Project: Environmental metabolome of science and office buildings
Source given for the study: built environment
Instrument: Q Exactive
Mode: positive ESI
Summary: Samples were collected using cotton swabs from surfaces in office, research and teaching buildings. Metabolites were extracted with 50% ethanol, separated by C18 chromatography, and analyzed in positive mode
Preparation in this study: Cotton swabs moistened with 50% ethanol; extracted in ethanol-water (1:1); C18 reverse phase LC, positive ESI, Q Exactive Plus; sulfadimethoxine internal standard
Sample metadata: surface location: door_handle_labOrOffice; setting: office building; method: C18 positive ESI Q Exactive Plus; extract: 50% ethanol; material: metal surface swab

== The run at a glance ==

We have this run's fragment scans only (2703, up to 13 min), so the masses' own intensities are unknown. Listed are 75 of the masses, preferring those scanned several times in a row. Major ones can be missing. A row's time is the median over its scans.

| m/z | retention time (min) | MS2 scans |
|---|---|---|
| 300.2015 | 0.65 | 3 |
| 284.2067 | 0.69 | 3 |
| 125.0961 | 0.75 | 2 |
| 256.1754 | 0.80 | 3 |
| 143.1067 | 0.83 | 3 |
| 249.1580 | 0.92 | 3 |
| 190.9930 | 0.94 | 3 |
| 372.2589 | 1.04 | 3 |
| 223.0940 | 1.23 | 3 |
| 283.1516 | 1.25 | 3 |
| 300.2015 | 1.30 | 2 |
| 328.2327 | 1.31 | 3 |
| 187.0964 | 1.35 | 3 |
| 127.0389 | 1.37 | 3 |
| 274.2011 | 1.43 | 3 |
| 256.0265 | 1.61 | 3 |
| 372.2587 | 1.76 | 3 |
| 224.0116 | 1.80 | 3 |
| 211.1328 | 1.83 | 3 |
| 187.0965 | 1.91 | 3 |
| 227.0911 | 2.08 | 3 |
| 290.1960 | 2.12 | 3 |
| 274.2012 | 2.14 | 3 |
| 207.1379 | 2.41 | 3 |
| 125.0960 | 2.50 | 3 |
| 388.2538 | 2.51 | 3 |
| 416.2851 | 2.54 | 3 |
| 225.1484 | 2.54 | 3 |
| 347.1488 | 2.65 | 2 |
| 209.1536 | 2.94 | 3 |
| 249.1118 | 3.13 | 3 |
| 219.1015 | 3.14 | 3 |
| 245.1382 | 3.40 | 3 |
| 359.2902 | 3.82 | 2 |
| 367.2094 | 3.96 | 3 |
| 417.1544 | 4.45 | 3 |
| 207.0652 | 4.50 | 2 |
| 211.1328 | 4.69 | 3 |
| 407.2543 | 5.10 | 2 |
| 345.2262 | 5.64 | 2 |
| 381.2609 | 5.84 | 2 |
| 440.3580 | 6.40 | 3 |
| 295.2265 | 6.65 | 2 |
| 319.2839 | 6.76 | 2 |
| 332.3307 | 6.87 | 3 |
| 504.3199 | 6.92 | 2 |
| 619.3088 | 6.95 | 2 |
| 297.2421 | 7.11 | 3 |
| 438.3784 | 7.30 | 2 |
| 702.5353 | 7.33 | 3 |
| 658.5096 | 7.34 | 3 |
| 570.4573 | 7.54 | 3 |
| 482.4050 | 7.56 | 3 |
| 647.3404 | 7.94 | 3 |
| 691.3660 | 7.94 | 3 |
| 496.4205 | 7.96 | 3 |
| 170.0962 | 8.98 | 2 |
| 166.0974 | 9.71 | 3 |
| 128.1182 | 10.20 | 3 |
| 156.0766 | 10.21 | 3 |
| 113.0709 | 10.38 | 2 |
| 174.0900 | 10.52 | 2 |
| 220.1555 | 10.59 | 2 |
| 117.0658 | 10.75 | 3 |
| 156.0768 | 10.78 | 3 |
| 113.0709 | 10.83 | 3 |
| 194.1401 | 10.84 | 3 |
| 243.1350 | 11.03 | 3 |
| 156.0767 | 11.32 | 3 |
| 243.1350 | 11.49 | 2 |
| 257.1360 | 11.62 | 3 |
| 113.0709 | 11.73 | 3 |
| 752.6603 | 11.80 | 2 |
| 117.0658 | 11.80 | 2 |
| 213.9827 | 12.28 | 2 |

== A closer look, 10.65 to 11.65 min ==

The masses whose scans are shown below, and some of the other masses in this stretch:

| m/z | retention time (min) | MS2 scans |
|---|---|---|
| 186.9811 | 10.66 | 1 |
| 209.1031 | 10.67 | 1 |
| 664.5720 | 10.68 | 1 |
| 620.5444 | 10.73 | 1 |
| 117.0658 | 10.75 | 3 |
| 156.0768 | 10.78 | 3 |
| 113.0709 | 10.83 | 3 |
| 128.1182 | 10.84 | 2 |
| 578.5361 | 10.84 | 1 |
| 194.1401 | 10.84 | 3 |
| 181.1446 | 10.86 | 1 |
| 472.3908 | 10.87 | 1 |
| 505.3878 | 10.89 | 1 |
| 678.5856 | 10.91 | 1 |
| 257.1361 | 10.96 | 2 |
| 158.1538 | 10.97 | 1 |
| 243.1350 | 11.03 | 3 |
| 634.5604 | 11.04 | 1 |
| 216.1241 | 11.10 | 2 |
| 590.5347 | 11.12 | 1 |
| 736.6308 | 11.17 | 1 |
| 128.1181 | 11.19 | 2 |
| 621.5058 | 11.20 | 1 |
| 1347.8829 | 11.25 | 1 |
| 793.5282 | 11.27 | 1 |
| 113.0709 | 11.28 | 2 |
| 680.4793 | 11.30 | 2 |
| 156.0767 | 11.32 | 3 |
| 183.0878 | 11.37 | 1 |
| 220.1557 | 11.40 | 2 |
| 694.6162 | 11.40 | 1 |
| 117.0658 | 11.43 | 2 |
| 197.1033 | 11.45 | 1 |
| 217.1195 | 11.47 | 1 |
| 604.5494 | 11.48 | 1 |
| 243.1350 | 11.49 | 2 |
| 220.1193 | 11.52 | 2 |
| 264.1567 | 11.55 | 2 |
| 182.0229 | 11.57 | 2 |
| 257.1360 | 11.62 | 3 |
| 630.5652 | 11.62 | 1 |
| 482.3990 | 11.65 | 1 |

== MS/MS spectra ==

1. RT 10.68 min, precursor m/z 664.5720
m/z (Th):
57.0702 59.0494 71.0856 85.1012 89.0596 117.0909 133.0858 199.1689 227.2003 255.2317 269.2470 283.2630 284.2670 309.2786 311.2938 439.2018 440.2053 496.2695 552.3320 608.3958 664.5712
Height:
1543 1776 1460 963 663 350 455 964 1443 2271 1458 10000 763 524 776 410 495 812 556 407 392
Candidate ion formulas, none certain: C37H78NO8+, score 0.53. Assuming C37H78NO8+: peaks explained: 311.2938 C20H39O2+, 309.2786 C20H37O2+, 283.2630 C18H35O2+, 269.2470 C17H33O2+, 255.2317 C16H31O2+, 227.2003 C14H27O2+, 199.1689 C12H23O2+, 85.1012 C6H13+, 71.0856 C5H11+, 59.0494 C3H7O+, 57.0702 C4H9+. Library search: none.

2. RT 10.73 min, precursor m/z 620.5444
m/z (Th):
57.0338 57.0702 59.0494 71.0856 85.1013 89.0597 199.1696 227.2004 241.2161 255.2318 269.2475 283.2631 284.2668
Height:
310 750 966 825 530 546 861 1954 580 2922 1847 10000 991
Low-mass fragments fit 89.0597 C4H9O2+, 85.1013 C6H13+, 71.0856 C5H11+, 59.0494 C3H7O+, 57.0702 C4H9+. Candidate ion formulas, none certain: C35H74NO7+, score 0.36. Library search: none.

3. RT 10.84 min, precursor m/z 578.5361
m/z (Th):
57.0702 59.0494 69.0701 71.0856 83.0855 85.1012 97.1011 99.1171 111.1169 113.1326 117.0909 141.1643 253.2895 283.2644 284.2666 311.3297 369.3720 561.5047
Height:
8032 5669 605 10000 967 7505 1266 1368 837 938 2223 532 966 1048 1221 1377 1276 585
Low-mass fragments fit 117.0909 C6H13O2+, 113.1326 C8H17+, 111.1169 C8H15+, 99.1171 C7H15+, 97.1011 C7H13+, 85.1012 C6H13+, 83.0855 C6H11+, 71.0856 C5H11+, 69.0701 C5H9+, 59.0494 C3H7O+, 57.0702 C4H9+. Candidate ion formulas, none certain: C37H69N3Na+, score 0.13. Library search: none.

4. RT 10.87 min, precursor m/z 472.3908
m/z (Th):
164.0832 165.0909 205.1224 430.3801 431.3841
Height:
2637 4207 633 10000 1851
Losses from the precursor: C2H2O to 430.3801. Low-mass fragments fit 165.0909 C10H13O2+. Candidate ion formulas, none certain: C27H55NO3P+, score 0.32. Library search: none.

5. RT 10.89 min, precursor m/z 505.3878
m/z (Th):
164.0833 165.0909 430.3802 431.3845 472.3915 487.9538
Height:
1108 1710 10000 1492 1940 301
Tentative composition C31H53O5+.
Peak assignments: 164.0833 = C10H12O2+•; 165.0909 = C10H13O2+; 430.3802 = C29H50O2+•

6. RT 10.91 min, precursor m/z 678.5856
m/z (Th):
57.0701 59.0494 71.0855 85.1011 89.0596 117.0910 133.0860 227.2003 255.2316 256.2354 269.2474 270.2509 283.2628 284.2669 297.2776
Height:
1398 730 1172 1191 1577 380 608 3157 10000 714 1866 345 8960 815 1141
Low-mass fragments fit 133.0860 C6H13O3+, 89.0596 C4H9O2+, 85.1011 C6H13+, 71.0855 C5H11+, 59.0494 C3H7O+, 57.0701 C4H9+. Candidate ion formulas, none certain: C38H80NO8+, score 0.14. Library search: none.

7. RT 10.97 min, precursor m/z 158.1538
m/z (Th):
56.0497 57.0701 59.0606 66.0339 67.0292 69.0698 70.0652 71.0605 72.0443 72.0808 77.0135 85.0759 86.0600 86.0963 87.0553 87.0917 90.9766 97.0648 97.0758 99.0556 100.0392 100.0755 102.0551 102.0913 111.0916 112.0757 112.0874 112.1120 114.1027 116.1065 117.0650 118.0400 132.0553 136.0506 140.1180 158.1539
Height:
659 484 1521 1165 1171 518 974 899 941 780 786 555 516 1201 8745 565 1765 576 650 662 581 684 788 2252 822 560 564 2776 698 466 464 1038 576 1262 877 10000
Ion C9H20NO+, likely [M+H]+ of C9H19NO; structure open.

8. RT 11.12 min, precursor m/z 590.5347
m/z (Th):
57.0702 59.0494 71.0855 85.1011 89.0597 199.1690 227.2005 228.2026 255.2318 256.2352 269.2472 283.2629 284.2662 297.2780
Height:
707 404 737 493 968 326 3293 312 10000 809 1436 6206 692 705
Tentative composition C34H72NO6+.
Peak assignments: 57.0702 = C4H9+; 59.0494 = C3H7O+; 71.0855 = C5H11+; 85.1011 = C6H13+; 227.2005 = C14H27O2+; 255.2318 = C16H31O2+; 269.2472 = C17H33O2+; 283.2629 = C18H35O2+; 297.2780 = C19H37O2+

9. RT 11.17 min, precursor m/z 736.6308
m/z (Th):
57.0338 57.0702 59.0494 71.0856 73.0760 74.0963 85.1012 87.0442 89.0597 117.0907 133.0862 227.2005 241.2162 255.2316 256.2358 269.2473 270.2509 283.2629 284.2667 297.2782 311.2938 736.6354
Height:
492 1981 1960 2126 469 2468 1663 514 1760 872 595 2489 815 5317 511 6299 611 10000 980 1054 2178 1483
Low-mass fragments fit 133.0862 C6H13O3+, 117.0907 C6H13O2+, 89.0597 C4H9O2+, 87.0442 C4H7O2+, 85.1012 C6H13+, 74.0963 C4H12N+, 71.0856 C5H11+, 59.0494 C3H7O+, 57.0702 C4H9+. Candidate ion formulas, none certain: C41H86NO9+, score 0.09. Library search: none.

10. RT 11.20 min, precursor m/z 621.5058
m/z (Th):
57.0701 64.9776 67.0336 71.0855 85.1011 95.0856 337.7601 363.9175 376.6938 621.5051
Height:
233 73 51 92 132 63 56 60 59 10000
Low-mass fragments fit 95.0856 C7H11+, 85.1011 C6H13+, 71.0855 C5H11+, 57.0701 C4H9+. Candidate ion formulas, none certain: C36H70NaO6+, score 0.15. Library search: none.

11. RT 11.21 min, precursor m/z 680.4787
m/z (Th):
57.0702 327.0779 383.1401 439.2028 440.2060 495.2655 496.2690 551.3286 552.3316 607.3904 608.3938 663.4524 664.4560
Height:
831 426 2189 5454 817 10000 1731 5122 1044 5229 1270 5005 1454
[M+NH4]+ of C42H63O4P, probably Tris(2,4-di-tert-butylphenyl)phosphate, CC(C)(C)c1ccc(OP(=O)(Oc2ccc(C(C)(C)C)cc2C(C)(C)C)Oc2ccc(C(C)(C)C)cc2C(C)(C)C)c(C(C)(C)C)c1. Class: Organic phosphoric acids and derivatives.
Peak assignments: 57.0702 = C4H9+ (*C(C)(C)C); 327.0779 = C18H16O4P+; 383.1401 = C22H24O4P+; 439.2028 = C26H32O4P+; 495.2655 = C30H40O4P+ loss of C12H27N; 551.3286 = C34H48O4P+ loss of C8H19N; 607.3904 = C38H56O4P+ loss of C4H11N; 663.4524 = C42H64O4P+ loss of NH3
Possible structures for C42H63O4P [M+NH4]+ (probability): 0.86 Tris(2,4-di-tert-butylphenyl)phosphate, CC(C)(C)c1ccc(OP(=O)(Oc2ccc(C(C)(C)C)cc2C(C)(C)C)Oc2ccc(C(C)(C)C)cc2C(C)(C)C)c(C(C)(C)C)c1; 0.14 other

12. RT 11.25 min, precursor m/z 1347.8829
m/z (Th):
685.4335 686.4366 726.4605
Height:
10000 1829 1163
Appears at about the same time as scan 11, and together they fit one molecule, C42H63O4P, as [M+NH4]+ there and [2M+Na]+ here. The ion is then C84H126NaO8P2+.

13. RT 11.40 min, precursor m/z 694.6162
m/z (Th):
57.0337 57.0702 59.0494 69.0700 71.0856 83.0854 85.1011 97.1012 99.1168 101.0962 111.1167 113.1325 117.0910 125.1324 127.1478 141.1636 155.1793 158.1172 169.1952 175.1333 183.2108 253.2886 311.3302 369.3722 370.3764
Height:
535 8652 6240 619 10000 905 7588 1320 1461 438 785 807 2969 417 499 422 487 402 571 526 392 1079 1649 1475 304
Ion C39H84NO8+, likely [M+NH4]+ of C39H80O8; structure open. Class: Organooxygen compounds.
Peak assignments: 57.0337 = C3H5O+; 57.0702 = C4H9+; 59.0494 = C3H7O+; 69.0700 = C5H9+; 71.0856 = C5H11+; 83.0854 = C6H11+; 85.1011 = C6H13+; 97.1012 = C7H13+; 99.1168 = C7H15+; 101.0962 = C6H13O+; 111.1167 = C8H15+; 113.1325 = C8H17+; 117.0910 = C6H13O2+; 125.1324 = C9H17+; 127.1478 = C9H19+; 141.1636 = C10H21+; 155.1793 = C11H23+; 158.1172 = C8H16NO2+; 169.1952 = C12H25+; 175.1333 = C9H19O3+; 253.2886 = C18H37+; 311.3302 = C21H43O+; 369.3722 = C24H49O2+
Possible structures for C39H80O8 [M+NH4]+ (probability): 0.13 CCCCCCCCCCCCCCCCCCOCC(C)OCC(C)OCC(C)OCC(C)OCC(C)OCC(C)OCC(C)O (in silico); 0.06 CCCCCCCCCCCCCCCCCCOC(C)COC(C)COC(C)COC(C)COC(C)COC(C)COC(C)CO; 0.81 other

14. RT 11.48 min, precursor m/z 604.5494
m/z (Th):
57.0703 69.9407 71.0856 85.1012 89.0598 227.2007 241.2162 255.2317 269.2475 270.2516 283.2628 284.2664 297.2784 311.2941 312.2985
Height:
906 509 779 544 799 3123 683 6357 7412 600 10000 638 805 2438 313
Low-mass fragments fit 89.0598 C4H9O2+, 85.1012 C6H13+, 71.0856 C5H11+, 57.0703 C4H9+. Candidate ion formulas, none certain: C35H74NO6+, score 0.45. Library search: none.

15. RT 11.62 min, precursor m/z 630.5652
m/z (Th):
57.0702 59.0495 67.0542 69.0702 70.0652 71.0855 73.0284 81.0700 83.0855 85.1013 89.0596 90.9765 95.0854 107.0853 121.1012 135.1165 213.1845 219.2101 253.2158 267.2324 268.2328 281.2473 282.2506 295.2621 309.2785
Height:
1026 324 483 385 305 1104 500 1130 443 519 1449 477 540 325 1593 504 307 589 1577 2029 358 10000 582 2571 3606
Candidate ion formulas, none certain: C37H76NO6+, score 0.73. Top candidate: [M+NH4]+ of C37H72O6. Assuming C37H76NO6+: fragment formulas: 309.2785 C20H37O2+, 295.2621 C19H35O2+, 281.2473 C18H33O2+, 267.2324 C17H31O2+, 253.2158 C16H29O2+, 219.2101 C16H27+, 135.1165 C10H15+, 121.1012 C9H13+, 95.0854 C7H11+, 85.1013 C6H13+, 83.0855 C6H11+, 81.0700 C6H9+, 73.0284 C3H5O2+, 71.0855 C5H11+, 67.0542 C5H7+, 57.0702 C4H9+. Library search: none.

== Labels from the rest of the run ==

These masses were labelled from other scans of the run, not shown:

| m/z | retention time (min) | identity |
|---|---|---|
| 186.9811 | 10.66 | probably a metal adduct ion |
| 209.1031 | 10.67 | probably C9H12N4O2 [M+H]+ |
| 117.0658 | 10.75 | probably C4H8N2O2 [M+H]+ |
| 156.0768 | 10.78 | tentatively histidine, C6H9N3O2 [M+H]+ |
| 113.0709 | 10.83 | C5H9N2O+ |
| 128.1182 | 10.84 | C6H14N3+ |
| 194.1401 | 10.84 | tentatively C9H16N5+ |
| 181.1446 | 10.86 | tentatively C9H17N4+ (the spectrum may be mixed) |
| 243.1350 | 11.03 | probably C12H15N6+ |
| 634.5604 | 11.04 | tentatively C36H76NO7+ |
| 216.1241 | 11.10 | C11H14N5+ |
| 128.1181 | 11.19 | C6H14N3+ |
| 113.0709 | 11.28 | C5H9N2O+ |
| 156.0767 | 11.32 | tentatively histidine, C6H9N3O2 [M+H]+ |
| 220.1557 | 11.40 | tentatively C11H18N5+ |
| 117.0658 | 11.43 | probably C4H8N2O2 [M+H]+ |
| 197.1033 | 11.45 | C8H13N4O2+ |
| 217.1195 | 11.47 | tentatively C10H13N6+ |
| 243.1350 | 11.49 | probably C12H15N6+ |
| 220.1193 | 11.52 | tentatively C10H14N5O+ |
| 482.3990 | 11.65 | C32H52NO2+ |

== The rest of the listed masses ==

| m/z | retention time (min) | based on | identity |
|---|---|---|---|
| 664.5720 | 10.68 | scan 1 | unassigned |
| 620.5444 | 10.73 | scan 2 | unassigned |
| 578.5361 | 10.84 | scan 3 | unassigned |
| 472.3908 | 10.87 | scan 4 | unassigned |
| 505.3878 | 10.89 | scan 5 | tentatively C31H53O5+ |
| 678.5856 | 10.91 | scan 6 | unassigned |
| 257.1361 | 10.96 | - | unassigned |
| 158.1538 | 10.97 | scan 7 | probably C9H19NO [M+H]+ |
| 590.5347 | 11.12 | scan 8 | tentatively C34H72NO6+ |
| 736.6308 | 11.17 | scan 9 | unassigned |
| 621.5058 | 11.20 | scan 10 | unassigned |
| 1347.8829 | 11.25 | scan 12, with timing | probably [2M+Na]+ of the molecule that gives 680.4793 (likely Tris(2,4-di-tert-butylphenyl)phosphate), usually a lab contaminant |
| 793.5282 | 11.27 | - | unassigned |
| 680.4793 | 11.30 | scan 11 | likely Tris(2,4-di-tert-butylphenyl)phosphate, C42H63O4P [M+NH4]+, usually a lab contaminant |
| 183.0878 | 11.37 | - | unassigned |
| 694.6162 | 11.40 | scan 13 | probably C39H80O8 [M+NH4]+ |
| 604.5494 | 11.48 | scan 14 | unassigned |
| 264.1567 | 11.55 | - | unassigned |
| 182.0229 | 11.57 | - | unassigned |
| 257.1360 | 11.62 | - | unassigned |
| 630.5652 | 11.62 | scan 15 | unassigned |

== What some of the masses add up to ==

- At 11.30 min, 2 masses probably come from one molecule, likely Tris(2,4-di-tert-butylphenyl)phosphate (C42H63O4P), usually a lab contaminant: 680.4793 [M+NH4]+ and 1347.8829 [2M+Na]+.